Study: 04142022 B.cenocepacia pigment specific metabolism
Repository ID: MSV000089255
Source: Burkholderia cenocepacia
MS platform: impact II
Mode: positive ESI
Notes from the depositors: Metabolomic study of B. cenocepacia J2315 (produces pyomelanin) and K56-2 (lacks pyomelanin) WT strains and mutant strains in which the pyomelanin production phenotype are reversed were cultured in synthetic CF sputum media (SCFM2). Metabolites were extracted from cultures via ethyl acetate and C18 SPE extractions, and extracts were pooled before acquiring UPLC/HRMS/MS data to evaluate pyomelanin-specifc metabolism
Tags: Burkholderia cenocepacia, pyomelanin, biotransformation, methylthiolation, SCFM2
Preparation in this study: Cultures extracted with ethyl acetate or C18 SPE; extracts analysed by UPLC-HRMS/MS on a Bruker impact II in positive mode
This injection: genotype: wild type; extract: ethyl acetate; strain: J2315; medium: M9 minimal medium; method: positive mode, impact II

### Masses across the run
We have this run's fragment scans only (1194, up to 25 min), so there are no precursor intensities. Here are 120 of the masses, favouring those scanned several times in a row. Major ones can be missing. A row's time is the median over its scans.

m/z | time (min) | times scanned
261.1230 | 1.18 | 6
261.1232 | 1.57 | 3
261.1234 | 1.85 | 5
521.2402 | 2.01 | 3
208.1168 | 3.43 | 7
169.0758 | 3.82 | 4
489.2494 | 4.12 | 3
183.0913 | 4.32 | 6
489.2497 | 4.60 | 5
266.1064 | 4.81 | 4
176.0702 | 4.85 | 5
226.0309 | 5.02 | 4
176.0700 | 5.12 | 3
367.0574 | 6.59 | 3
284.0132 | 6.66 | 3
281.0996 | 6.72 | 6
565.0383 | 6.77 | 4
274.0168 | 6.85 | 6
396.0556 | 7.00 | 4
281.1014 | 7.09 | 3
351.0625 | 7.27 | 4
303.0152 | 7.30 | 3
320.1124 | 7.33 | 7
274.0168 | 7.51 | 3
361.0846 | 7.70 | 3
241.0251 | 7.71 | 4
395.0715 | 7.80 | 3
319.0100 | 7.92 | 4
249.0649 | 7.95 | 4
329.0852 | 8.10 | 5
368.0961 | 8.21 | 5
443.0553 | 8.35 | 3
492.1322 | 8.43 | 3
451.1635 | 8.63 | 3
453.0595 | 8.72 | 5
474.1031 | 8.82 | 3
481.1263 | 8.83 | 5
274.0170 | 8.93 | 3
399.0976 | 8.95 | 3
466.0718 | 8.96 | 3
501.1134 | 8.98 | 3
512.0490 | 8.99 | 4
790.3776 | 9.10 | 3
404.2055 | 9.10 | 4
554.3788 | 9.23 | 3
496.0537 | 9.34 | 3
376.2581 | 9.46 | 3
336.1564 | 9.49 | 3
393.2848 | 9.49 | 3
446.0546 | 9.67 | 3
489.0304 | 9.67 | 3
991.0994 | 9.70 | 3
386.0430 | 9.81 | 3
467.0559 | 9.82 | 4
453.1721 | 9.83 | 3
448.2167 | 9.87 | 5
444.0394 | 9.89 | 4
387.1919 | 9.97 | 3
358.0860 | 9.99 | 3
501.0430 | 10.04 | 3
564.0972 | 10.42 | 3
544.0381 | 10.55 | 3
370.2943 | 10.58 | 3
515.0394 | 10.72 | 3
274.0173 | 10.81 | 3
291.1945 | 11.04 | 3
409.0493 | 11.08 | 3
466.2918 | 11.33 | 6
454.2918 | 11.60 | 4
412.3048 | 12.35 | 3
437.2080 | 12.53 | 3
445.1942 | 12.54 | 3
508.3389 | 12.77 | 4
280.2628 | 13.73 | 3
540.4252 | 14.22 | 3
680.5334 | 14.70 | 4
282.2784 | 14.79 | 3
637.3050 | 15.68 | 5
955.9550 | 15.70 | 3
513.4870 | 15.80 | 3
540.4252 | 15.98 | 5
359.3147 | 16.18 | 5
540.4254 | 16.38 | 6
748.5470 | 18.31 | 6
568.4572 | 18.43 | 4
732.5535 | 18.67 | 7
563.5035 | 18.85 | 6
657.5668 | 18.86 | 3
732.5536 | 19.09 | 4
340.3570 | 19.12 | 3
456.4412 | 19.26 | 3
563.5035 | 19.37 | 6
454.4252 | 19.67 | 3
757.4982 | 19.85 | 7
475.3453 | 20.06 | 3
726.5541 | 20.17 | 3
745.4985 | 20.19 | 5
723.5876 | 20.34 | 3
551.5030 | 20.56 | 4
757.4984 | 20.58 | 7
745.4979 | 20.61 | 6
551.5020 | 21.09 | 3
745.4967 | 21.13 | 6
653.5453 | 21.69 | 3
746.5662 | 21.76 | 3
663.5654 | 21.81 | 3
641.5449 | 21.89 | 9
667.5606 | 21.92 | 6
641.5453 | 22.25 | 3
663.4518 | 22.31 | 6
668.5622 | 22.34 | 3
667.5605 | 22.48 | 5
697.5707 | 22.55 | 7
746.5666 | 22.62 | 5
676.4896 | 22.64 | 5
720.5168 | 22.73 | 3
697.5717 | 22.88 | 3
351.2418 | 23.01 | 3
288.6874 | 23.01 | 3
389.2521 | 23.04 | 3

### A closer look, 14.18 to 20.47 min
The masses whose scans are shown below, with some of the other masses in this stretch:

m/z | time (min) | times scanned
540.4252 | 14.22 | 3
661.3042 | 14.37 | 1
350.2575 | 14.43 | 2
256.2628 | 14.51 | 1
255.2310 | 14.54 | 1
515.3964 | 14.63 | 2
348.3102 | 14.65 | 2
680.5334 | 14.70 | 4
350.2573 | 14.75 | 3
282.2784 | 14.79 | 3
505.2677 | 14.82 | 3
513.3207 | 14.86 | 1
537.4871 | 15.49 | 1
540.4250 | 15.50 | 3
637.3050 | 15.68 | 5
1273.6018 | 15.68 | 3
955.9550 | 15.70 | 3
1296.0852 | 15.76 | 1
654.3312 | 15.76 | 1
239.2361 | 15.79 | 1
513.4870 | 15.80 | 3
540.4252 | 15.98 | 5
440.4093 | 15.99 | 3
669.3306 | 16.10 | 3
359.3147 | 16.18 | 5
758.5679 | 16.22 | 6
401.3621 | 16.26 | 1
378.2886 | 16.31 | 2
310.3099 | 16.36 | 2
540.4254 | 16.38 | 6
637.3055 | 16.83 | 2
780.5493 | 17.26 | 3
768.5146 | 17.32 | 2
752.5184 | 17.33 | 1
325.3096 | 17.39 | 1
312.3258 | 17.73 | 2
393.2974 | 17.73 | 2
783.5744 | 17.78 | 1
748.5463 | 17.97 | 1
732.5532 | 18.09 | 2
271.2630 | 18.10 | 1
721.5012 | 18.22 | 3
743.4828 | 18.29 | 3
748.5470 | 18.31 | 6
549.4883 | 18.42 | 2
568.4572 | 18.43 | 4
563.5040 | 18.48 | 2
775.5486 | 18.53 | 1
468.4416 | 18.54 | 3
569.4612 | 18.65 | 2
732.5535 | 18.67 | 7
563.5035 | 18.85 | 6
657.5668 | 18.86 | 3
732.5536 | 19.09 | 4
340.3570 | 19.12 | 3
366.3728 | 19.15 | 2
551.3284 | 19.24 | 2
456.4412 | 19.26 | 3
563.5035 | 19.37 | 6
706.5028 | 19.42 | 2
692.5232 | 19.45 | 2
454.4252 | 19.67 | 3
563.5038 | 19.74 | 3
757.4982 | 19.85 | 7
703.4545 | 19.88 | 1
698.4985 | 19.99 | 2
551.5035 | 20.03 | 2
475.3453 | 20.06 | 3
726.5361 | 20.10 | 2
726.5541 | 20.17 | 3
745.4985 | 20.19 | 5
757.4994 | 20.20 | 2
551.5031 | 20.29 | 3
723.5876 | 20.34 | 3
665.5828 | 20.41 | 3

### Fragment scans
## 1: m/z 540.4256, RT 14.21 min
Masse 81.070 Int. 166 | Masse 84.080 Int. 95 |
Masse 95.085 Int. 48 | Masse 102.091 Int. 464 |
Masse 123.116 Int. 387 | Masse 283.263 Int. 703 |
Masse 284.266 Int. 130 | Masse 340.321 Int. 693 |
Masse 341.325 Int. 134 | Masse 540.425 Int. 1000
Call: Fragments: 340.321 C21H42NO2+, 283.263 C18H35O2+, 123.116 C9H15+, 102.091 C5H12NO+. Ion C31H58NO6+, likely [M+H]+ of C31H57NO6; structure open.
Chance of each structure for C31H57NO6 [M+H]+:
  CCCCCCCCCCCCCCCC(=O)OCCN1C(C)(C)CC(OC(=O)CCC(=O)O)CC1(C)C (in silico): 0.23
  not listed: 0.77

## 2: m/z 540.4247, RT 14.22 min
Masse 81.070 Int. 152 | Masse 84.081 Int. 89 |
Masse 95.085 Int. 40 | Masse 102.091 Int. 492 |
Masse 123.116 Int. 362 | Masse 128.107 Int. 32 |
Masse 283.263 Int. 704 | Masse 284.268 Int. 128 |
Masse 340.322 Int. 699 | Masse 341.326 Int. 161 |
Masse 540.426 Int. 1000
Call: Assigned ions: 340.322 C21H42NO2+, 283.263 C18H35O2+, 102.091 C5H12NO+. Ion C31H58NO6+, likely [M+H]+ of C31H57NO6; structure open. Class: Fatty Acyls.
Chance of each structure for C31H57NO6 [M+H]+:
  CCCCCCCCCCCCCCCC(=O)OCCN1C(C)(C)CC(OC(=O)CCC(=O)O)CC1(C)C (in silico): 0.23
  not listed: 0.77

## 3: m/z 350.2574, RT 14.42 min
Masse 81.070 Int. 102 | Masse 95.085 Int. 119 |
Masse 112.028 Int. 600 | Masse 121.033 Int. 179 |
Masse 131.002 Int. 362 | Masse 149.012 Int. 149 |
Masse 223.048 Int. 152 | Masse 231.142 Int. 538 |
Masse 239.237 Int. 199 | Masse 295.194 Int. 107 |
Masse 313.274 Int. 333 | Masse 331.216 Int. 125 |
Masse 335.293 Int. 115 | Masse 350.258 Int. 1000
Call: Low-mass fragments fit 95.085 C7H11+, 81.070 C6H9+.

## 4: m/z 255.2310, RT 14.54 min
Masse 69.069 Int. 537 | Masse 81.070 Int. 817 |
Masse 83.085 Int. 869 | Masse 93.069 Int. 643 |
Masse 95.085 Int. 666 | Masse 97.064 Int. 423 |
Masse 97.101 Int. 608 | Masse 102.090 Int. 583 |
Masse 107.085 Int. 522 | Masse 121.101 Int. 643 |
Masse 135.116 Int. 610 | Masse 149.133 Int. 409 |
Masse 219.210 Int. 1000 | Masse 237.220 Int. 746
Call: Assigned ions: 237.220 C16H29O+, 219.210 C16H27+, 95.085 C7H11+, 93.069 C7H9+, 83.085 C6H11+, 81.070 C6H9+. Composition C16H31O2+; not identified further. Class: Fatty Acyls.

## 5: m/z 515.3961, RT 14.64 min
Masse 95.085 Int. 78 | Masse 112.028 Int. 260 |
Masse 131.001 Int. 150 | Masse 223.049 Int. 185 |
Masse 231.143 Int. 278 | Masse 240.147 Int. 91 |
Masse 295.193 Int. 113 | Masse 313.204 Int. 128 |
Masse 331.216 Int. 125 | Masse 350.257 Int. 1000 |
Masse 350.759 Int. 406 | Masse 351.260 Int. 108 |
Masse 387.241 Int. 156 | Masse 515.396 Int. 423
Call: Low-mass fragments fit 95.085 C7H11+.

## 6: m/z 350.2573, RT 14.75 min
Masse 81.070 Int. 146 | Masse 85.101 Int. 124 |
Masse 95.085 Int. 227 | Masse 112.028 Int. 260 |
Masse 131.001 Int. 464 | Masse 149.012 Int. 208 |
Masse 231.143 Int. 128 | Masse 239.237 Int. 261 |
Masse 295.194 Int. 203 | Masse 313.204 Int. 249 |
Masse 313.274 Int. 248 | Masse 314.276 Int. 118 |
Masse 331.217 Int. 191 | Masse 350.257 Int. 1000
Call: Low-mass fragments fit 95.085 C7H11+, 85.101 C6H13+, 81.070 C6H9+.

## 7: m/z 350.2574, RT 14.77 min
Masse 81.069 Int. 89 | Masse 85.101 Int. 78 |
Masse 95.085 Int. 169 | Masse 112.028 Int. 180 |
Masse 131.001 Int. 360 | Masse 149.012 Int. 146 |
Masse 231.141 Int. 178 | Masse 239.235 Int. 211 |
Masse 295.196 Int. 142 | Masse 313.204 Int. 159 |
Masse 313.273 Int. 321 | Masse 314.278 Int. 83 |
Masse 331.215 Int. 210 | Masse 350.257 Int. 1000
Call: Low-mass fragments fit 95.085 C7H11+, 85.101 C6H13+, 81.069 C6H9+.

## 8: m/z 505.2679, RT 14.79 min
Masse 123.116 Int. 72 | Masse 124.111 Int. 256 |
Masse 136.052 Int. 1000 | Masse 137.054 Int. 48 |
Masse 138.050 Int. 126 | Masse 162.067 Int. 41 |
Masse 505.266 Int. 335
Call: Low-mass fragments fit 124.111 C8H14N+, 123.116 C9H15+.

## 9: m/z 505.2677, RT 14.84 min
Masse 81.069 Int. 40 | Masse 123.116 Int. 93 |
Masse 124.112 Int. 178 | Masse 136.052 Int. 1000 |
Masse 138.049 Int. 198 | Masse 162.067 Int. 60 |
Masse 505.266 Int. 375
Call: Low-mass fragments fit 124.112 C8H14N+, 123.116 C9H15+.

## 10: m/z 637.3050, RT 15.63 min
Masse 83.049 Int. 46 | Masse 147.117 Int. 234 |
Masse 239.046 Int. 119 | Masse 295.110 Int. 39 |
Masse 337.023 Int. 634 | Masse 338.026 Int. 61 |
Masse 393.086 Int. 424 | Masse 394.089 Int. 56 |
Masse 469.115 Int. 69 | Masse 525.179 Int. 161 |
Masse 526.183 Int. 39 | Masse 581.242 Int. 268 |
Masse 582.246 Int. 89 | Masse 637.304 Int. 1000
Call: Ion C33H51O8P2+, likely [M+H]+ of C33H50O8P2; structure open. Class: Organic phosphoric acids and derivatives.
Chance of each structure for C33H50O8P2 [M+H]+:
  CC(C)(C)c1ccc(OP2(=O)OCC3(CO2)COP(=O)(Oc2ccc(C(C)(C)C)cc2C(C)(C)C)OC3)c(C(C)(C)C)c1: 0.48
  not listed: 0.52

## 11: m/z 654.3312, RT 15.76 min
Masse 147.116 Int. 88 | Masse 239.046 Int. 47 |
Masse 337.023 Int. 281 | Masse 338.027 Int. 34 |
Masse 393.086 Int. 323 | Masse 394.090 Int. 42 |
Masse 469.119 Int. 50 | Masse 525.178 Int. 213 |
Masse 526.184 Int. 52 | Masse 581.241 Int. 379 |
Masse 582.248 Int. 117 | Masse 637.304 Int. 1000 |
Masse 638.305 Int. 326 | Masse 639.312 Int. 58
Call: Appears at about the same time as scan 10, and the two masses fit one molecule, C33H50O8P2, as [M+H]+ there and [M+NH4]+ here. Tentatively CC(C)(C)c1ccc(OP2(=O)OCC3(CO2)COP(=O)(Oc2ccc(C(C)(C)C)cc2C(C)(C)C)OC3)c(C(C)(C)C)c1 (C33H50O8P2, [M+NH4]+). A better scan would help confirm this.
Chance of each structure for C33H50O8P2 [M+NH4]+:
  CC(C)(C)c1ccc(OP2(=O)OCC3(CO2)COP(=O)(Oc2ccc(C(C)(C)C)cc2C(C)(C)C)OC3)c(C(C)(C)C)c1: 0.56
  not listed: 0.44

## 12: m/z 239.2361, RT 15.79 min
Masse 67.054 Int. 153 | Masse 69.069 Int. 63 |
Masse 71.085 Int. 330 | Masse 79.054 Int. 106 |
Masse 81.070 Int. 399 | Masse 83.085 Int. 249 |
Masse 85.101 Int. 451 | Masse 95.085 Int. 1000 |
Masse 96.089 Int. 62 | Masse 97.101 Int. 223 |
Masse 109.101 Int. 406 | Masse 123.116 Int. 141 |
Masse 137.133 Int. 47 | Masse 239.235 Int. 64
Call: Composition C16H31O+; not identified further. Class: Fatty Acyls. May be an in-source fragment.

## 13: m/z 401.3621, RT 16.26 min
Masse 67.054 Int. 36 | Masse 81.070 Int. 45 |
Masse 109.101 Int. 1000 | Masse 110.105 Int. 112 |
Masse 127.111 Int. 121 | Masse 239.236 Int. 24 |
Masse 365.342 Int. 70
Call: Ion C24H49O4+, likely [M+H]+ of C24H48O4; structure open. Class: Fatty Acyls.

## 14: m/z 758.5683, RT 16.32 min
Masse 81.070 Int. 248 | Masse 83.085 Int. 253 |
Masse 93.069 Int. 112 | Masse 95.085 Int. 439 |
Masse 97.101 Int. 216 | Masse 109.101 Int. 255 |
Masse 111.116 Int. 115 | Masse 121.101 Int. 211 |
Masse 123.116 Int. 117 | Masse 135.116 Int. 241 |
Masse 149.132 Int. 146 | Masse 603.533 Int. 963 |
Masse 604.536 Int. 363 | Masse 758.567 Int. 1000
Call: Composition C42H81NO8P+; not identified further. Class: Glycerophospholipids.

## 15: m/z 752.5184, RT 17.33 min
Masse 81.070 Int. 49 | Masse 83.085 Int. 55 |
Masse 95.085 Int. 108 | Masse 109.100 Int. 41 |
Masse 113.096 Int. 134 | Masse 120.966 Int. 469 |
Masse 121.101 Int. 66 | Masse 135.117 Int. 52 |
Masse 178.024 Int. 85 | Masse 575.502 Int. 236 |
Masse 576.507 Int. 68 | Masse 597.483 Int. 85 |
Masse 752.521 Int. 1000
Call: Composition C40H76NNaO8P+; not identified further. Class: Glycerophospholipids.

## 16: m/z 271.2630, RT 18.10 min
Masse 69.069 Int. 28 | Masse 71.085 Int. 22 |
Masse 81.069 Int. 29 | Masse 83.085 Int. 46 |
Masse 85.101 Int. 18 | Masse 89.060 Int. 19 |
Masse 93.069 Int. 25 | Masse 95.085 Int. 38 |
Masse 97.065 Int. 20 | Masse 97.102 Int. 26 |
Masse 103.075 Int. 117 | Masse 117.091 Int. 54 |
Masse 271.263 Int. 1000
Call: Ion C17H35O2+, likely [M+H]+ of C17H34O2; structure open. Class: Fatty Acyls.

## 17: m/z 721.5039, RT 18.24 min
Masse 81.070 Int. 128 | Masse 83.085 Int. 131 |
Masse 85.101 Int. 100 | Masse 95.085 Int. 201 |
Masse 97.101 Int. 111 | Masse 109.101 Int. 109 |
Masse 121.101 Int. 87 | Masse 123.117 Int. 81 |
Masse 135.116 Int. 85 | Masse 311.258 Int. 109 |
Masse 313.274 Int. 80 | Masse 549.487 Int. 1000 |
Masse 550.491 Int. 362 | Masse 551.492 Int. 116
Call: Ion C38H74O10P+, likely [M+H]+ of C38H73O10P; structure open. Class: Glycerophospholipids.

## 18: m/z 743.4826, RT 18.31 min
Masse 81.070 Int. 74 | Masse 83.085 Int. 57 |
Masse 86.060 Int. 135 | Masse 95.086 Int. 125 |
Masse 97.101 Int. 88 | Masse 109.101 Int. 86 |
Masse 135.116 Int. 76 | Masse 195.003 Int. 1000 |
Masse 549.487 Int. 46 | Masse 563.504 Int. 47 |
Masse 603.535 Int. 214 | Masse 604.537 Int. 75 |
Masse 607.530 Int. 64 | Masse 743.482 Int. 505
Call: Appears at about the same time as scan 17, and the two masses fit one molecule, C38H73O10P, as [M+H]+ there and [M+Na]+ here. So this ion is probably C38H73NaO10P+.

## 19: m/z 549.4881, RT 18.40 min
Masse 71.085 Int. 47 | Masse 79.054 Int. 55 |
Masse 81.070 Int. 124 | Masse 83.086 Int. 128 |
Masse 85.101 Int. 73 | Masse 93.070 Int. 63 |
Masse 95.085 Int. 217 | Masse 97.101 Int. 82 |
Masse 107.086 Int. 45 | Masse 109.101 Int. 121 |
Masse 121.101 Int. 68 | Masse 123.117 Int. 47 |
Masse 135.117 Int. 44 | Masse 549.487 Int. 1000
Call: Ion C35H65O4+, likely [M+H-H2O]+ of C35H66O5; structure open. Class: Glycerolipids.

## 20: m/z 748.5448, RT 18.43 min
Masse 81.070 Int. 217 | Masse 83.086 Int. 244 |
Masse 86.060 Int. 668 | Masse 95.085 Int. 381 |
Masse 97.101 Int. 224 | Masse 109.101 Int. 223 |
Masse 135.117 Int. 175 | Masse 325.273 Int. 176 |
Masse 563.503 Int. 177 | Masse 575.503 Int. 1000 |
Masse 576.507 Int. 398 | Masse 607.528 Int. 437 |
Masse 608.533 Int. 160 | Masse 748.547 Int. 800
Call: Ion C40H79NO9P+, likely [M+H]+ of C40H78NO9P; structure open. Class: Glycerophospholipids. A better scan would help confirm this.

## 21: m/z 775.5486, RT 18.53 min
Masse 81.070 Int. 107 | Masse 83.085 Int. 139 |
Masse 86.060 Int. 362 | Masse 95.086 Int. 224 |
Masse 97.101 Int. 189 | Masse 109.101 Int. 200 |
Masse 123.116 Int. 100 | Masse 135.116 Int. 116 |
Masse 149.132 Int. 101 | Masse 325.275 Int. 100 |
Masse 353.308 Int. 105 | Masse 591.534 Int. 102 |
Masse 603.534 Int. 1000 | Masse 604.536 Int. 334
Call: Ion C42H80O10P+, likely [M+H]+ of C42H79O10P; structure open. Class: Glycerophospholipids.

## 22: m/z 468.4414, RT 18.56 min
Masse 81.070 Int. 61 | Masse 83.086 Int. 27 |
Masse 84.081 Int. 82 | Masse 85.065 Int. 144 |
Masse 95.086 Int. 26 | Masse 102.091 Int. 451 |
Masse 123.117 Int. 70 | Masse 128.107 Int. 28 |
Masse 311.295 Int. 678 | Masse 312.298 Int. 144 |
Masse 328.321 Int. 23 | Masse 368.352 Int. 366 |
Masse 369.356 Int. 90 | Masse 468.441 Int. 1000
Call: [M+H]+ of C29H57NO3; a weak lead is CCCCCCCCCCCCCCCCCC(=O)OCCN1C(C)(C)CC(O)CC1(C)C or something close to it. Class: Fatty Acyls.
Chance of each structure for C29H57NO3 [M+H]+:
  CCCCCCCCCCCCCCCCCC(=O)OCCN1C(C)(C)CC(O)CC1(C)C: 0.35
  not listed: 0.65

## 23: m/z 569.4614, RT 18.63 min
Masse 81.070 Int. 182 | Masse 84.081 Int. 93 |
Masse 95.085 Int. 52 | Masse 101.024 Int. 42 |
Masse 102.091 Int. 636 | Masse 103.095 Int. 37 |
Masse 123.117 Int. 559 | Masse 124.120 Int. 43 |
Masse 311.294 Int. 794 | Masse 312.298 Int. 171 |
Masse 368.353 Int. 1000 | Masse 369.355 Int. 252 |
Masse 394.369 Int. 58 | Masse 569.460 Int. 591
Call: Low-mass fragments fit 123.117 C9H15+, 102.091 C5H12NO+, 95.085 C7H11+, 84.081 C5H10N+, 81.070 C6H9+.

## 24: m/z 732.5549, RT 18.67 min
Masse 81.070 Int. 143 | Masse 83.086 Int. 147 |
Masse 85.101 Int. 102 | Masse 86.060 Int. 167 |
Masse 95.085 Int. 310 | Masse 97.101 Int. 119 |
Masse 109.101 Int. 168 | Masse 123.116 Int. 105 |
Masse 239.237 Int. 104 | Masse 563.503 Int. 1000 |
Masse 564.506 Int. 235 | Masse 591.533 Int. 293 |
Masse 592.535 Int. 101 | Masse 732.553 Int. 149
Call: Ion C40H79NO8P+, likely [M+H]+ of C40H78NO8P; structure open.
Chance of each structure for C40H78NO8P [M+H]+:
  PE-NMe2(15:0/18:1(11Z)), CCCCCCC=CCCCCCCCCCC(=O)OC(COC(=O)CCCCCCCCCCCCCC)COP(=O)(O)OCCN(C)C: 0.04
  PE-NMe2(18:1(11Z)/15:0), CCCCCCC=CCCCCCCCCCC(=O)OCC(COP(=O)(O)OCCN(C)C)OC(=O)CCCCCCCCCCCCCC: 0.04
  CCCCCCCC=CCCCCCCCC(=O)OC(COC(=O)CCCCCCCCCCCCCCC)COP(=O)(O)OCCN(C)C (in silico): 0.03
  not listed: 0.89

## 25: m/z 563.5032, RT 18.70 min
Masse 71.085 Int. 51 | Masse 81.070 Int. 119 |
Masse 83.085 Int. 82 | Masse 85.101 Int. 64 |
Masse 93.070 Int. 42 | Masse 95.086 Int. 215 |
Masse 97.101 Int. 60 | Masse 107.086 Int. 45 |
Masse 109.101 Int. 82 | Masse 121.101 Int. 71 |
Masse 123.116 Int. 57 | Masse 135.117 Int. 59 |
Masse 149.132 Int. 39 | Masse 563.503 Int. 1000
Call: Formula candidates: C36H67O4+ 0.82. Low-mass fragments fit 121.101 C9H13+, 109.101 C8H13+, 95.086 C7H11+, 83.085 C6H11+, 81.070 C6H9+.

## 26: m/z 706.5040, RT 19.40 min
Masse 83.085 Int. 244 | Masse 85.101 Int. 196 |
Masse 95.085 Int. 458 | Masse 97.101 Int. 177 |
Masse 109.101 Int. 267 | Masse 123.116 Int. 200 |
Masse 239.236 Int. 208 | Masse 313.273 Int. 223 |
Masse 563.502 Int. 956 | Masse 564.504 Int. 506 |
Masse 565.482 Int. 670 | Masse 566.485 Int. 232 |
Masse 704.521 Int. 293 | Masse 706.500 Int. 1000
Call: Tentative composition C37H73NO9P+. Class: Glycerophospholipids.

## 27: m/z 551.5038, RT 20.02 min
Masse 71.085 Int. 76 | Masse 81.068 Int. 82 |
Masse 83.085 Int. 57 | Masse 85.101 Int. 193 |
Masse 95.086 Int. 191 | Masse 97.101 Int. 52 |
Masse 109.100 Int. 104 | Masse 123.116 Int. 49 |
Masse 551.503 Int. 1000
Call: Tentative composition C35H67O4+. Class: Glycerolipids.

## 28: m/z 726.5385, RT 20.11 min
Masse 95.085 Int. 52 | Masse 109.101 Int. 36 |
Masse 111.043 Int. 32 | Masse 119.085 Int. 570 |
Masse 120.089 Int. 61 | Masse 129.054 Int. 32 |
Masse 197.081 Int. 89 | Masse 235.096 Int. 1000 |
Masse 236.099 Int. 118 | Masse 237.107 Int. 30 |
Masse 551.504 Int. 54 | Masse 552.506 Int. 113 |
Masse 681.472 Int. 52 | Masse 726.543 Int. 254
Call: Low-mass fragments fit 119.085 C9H11+, 95.085 C7H11+.

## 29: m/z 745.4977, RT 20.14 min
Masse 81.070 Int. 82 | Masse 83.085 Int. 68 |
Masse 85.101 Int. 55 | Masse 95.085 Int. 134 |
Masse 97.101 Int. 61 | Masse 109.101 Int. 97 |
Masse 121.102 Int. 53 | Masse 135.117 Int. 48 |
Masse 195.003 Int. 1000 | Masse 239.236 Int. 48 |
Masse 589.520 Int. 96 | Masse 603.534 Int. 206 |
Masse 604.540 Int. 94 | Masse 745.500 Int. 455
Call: Ion C38H75NaO10P+, likely [M+Na]+ of C38H75O10P; structure open.

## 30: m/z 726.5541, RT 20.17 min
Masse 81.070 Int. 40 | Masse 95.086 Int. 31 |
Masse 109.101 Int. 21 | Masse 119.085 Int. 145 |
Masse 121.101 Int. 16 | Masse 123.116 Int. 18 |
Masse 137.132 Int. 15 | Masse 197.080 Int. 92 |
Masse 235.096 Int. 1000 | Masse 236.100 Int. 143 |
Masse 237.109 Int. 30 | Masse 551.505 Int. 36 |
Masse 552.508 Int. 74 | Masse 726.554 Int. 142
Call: Formula candidates: C43H78NNaO4P+ 0.14. Low-mass fragments fit 119.085 C9H11+.

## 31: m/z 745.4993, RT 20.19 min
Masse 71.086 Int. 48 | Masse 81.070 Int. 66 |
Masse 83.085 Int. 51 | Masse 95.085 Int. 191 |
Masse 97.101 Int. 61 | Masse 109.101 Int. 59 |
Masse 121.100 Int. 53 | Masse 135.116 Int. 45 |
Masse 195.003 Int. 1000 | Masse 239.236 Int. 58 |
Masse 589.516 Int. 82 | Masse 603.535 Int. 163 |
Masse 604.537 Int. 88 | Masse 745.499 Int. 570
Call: Ion C38H75NaO10P+, likely [M+Na]+ of C38H75O10P; structure open. Class: Glycerophospholipids.

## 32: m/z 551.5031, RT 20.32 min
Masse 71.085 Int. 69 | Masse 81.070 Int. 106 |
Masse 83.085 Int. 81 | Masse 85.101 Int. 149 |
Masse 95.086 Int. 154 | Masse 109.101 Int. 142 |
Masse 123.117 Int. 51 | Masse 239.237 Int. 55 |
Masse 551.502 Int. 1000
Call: Composition C35H67O4+; not identified further.

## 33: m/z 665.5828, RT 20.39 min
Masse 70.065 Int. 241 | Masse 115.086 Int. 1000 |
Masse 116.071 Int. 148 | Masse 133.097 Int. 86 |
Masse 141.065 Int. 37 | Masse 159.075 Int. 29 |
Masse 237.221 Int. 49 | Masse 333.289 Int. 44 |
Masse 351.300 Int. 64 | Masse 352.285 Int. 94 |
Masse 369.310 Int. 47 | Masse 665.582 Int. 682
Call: Ion C40H77N2O5+, likely [M+H]+ of C40H76N2O5; structure open. Class: Carboxylic acids and derivatives.
Chance of each structure for C40H76N2O5 [M+H]+:
  CCCCCCCCCCCCCC(CC(=O)NC(CCCN)C(=O)O)OC(=O)CCCCCCCCCC1CC1CCCCCC: 0.47
  CCCCCCCCCC=CCCCCCCCC(=O)OC(CCCCCCCC)CCCCCCC(=O)NC(CCCN)C(=O)O: 0.12
  CCCCCCC=CCCCCCCCC(=O)OC(CCCCCCCCCC)CCCCCCCC(=O)NC(CCCN)C(=O)O: 0.03
  not listed: 0.38

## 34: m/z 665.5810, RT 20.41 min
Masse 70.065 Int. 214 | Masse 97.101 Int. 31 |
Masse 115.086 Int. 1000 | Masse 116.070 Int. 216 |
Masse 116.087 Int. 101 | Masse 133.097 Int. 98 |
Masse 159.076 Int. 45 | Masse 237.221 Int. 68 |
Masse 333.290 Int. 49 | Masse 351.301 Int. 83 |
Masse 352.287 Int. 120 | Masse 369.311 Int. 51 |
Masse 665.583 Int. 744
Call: Ion C40H77N2O5+, likely [M+H]+ of C40H76N2O5; structure open. Class: Carboxylic acids and derivatives.
Chance of each structure for C40H76N2O5 [M+H]+:
  CCCCCCCCCCCCCC(CC(=O)NC(CCCN)C(=O)O)OC(=O)CCCCCCCCCC1CC1CCCCCC: 0.47
  CCCCCCCCCC=CCCCCCCCC(=O)OC(CCCCCCCC)CCCCCCC(=O)NC(CCCN)C(=O)O: 0.12
  CCCCCCC=CCCCCCCCC(=O)OC(CCCCCCCCCC)CCCCCCCC(=O)NC(CCCN)C(=O)O: 0.03
  not listed: 0.38

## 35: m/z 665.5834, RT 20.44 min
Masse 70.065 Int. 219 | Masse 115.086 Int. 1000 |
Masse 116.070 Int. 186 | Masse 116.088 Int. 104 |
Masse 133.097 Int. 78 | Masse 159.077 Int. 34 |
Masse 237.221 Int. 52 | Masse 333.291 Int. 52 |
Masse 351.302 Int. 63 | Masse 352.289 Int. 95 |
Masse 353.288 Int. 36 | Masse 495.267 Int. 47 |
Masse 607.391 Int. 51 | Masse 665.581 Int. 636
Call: Assigned product ions: 237.221 C16H29O+, 133.097 C5H13N2O2+, 116.070 C5H10NO2+, 115.086 C5H11N2O+, 70.065 C4H8N+. Ion C40H77N2O5+, likely [M+H]+ of C40H76N2O5; structure open. Class: Carboxylic acids and derivatives.
Chance of each structure for C40H76N2O5 [M+H]+:
  CCCCCCCCCCCCCC(CC(=O)NC(CCCN)C(=O)O)OC(=O)CCCCCCCCCC1CC1CCCCCC: 0.47
  CCCCCCCCCC=CCCCCCCCC(=O)OC(CCCCCCCC)CCCCCCC(=O)NC(CCCN)C(=O)O: 0.12
  CCCCCCC=CCCCCCCCC(=O)OC(CCCCCCCCCC)CCCCCCCC(=O)NC(CCCN)C(=O)O: 0.03
  not listed: 0.38

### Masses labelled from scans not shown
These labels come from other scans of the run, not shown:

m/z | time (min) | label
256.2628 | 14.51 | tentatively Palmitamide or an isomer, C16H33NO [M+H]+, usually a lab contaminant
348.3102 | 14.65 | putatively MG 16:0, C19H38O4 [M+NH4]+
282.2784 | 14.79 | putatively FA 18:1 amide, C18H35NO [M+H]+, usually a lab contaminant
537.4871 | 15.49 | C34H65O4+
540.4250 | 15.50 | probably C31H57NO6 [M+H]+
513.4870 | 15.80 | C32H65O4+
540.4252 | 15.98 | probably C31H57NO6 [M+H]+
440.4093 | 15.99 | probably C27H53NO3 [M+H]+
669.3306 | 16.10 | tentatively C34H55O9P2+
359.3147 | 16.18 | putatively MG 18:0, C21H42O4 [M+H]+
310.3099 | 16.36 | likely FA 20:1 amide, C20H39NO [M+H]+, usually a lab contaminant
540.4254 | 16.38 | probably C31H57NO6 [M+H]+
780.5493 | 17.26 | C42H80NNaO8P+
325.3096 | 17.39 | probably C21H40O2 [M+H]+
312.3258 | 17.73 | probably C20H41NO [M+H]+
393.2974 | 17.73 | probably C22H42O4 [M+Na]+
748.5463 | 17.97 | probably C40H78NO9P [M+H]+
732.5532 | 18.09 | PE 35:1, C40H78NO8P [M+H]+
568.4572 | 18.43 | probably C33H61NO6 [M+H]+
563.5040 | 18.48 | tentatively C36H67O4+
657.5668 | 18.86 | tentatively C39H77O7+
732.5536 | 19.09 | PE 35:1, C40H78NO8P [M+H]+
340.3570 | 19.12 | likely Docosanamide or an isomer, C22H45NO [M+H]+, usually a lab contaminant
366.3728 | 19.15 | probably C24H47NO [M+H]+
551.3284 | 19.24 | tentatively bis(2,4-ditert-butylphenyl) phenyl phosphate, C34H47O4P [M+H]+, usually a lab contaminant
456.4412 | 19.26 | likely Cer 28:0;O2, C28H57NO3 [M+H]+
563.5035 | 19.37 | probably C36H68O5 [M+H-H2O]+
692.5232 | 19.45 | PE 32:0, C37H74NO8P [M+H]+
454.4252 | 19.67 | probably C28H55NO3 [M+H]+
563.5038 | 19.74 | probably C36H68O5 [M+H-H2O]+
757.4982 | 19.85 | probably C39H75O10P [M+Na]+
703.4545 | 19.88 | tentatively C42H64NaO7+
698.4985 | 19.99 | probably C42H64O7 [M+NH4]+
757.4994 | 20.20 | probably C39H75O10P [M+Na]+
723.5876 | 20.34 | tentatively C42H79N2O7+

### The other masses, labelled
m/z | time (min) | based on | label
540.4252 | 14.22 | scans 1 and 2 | probably C31H57NO6 [M+H]+
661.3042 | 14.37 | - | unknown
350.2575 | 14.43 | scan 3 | unknown
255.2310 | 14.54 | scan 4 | C16H31O2+
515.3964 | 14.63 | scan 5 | unknown
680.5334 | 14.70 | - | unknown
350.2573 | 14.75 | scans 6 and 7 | unknown
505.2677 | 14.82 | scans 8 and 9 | unknown
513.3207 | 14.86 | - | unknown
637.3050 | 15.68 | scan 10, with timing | probably [M+H]+ of the molecule that gives 654.3312 (C33H50O8P2), usually a lab contaminant
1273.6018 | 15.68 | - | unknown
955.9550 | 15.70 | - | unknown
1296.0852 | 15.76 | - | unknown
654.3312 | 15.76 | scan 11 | tentatively CC(C)(C)c1ccc(OP2(=O)OCC3(CO2)COP(=O)(Oc2ccc(C(C)(C)C)cc2C(C)(C)C)OC3)c(C(C)(C)C)c1, C33H50O8P2 [M+NH4]+, usually a lab contaminant
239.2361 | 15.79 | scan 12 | C16H31O+
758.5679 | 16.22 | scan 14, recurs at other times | C42H81NO8P+ (perhaps background, or a peak's tail)
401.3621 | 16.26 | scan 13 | probably C24H48O4 [M+H]+
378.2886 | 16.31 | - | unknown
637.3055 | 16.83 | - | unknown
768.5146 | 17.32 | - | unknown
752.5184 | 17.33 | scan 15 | C40H76NNaO8P+
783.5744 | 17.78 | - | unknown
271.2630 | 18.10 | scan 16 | probably C17H34O2 [M+H]+
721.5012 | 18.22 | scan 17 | probably C38H73O10P [M+H]+
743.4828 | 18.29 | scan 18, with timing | probably [M+Na]+ of the molecule that gives 721.5012 (C38H73O10P)
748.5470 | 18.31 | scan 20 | probably C40H78NO9P [M+H]+
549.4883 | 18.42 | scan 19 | probably C35H66O5 [M+H-H2O]+
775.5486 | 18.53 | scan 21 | probably C42H79O10P [M+H]+
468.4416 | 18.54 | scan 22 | tentatively CCCCCCCCCCCCCCCCCC(=O)OCCN1C(C)(C)CC(O)CC1(C)C or an isomer, C29H57NO3 [M+H]+, usually a lab contaminant
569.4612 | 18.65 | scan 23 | unknown
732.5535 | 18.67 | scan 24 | probably C40H78NO8P [M+H]+
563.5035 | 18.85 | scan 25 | unknown
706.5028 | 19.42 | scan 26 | tentatively C37H73NO9P+
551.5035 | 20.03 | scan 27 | tentatively C35H67O4+
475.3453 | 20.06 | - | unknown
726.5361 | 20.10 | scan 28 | unknown
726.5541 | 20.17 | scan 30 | unknown
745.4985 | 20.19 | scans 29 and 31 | probably C38H75O10P [M+Na]+
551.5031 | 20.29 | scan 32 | C35H67O4+
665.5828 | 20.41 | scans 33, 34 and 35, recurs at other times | probably C40H76N2O5 [M+H]+ (perhaps background, or a peak's tail)

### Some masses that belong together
- At 15.76 min, 2 masses probably come from one molecule, tentatively CC(C)(C)c1ccc(OP2(=O)OCC3(CO2)COP(=O)(Oc2ccc(C(C)(C)C)cc2C(C)(C)C)OC3)c(C(C)(C)C)c1 (C33H50O8P2), usually a lab contaminant: 654.3312 [M+NH4]+ and 637.3050 [M+H]+.
- At 18.22 min, 2 masses probably come from one molecule, C38H73O10P: 721.5012 [M+H]+ and 743.4828 [M+Na]+.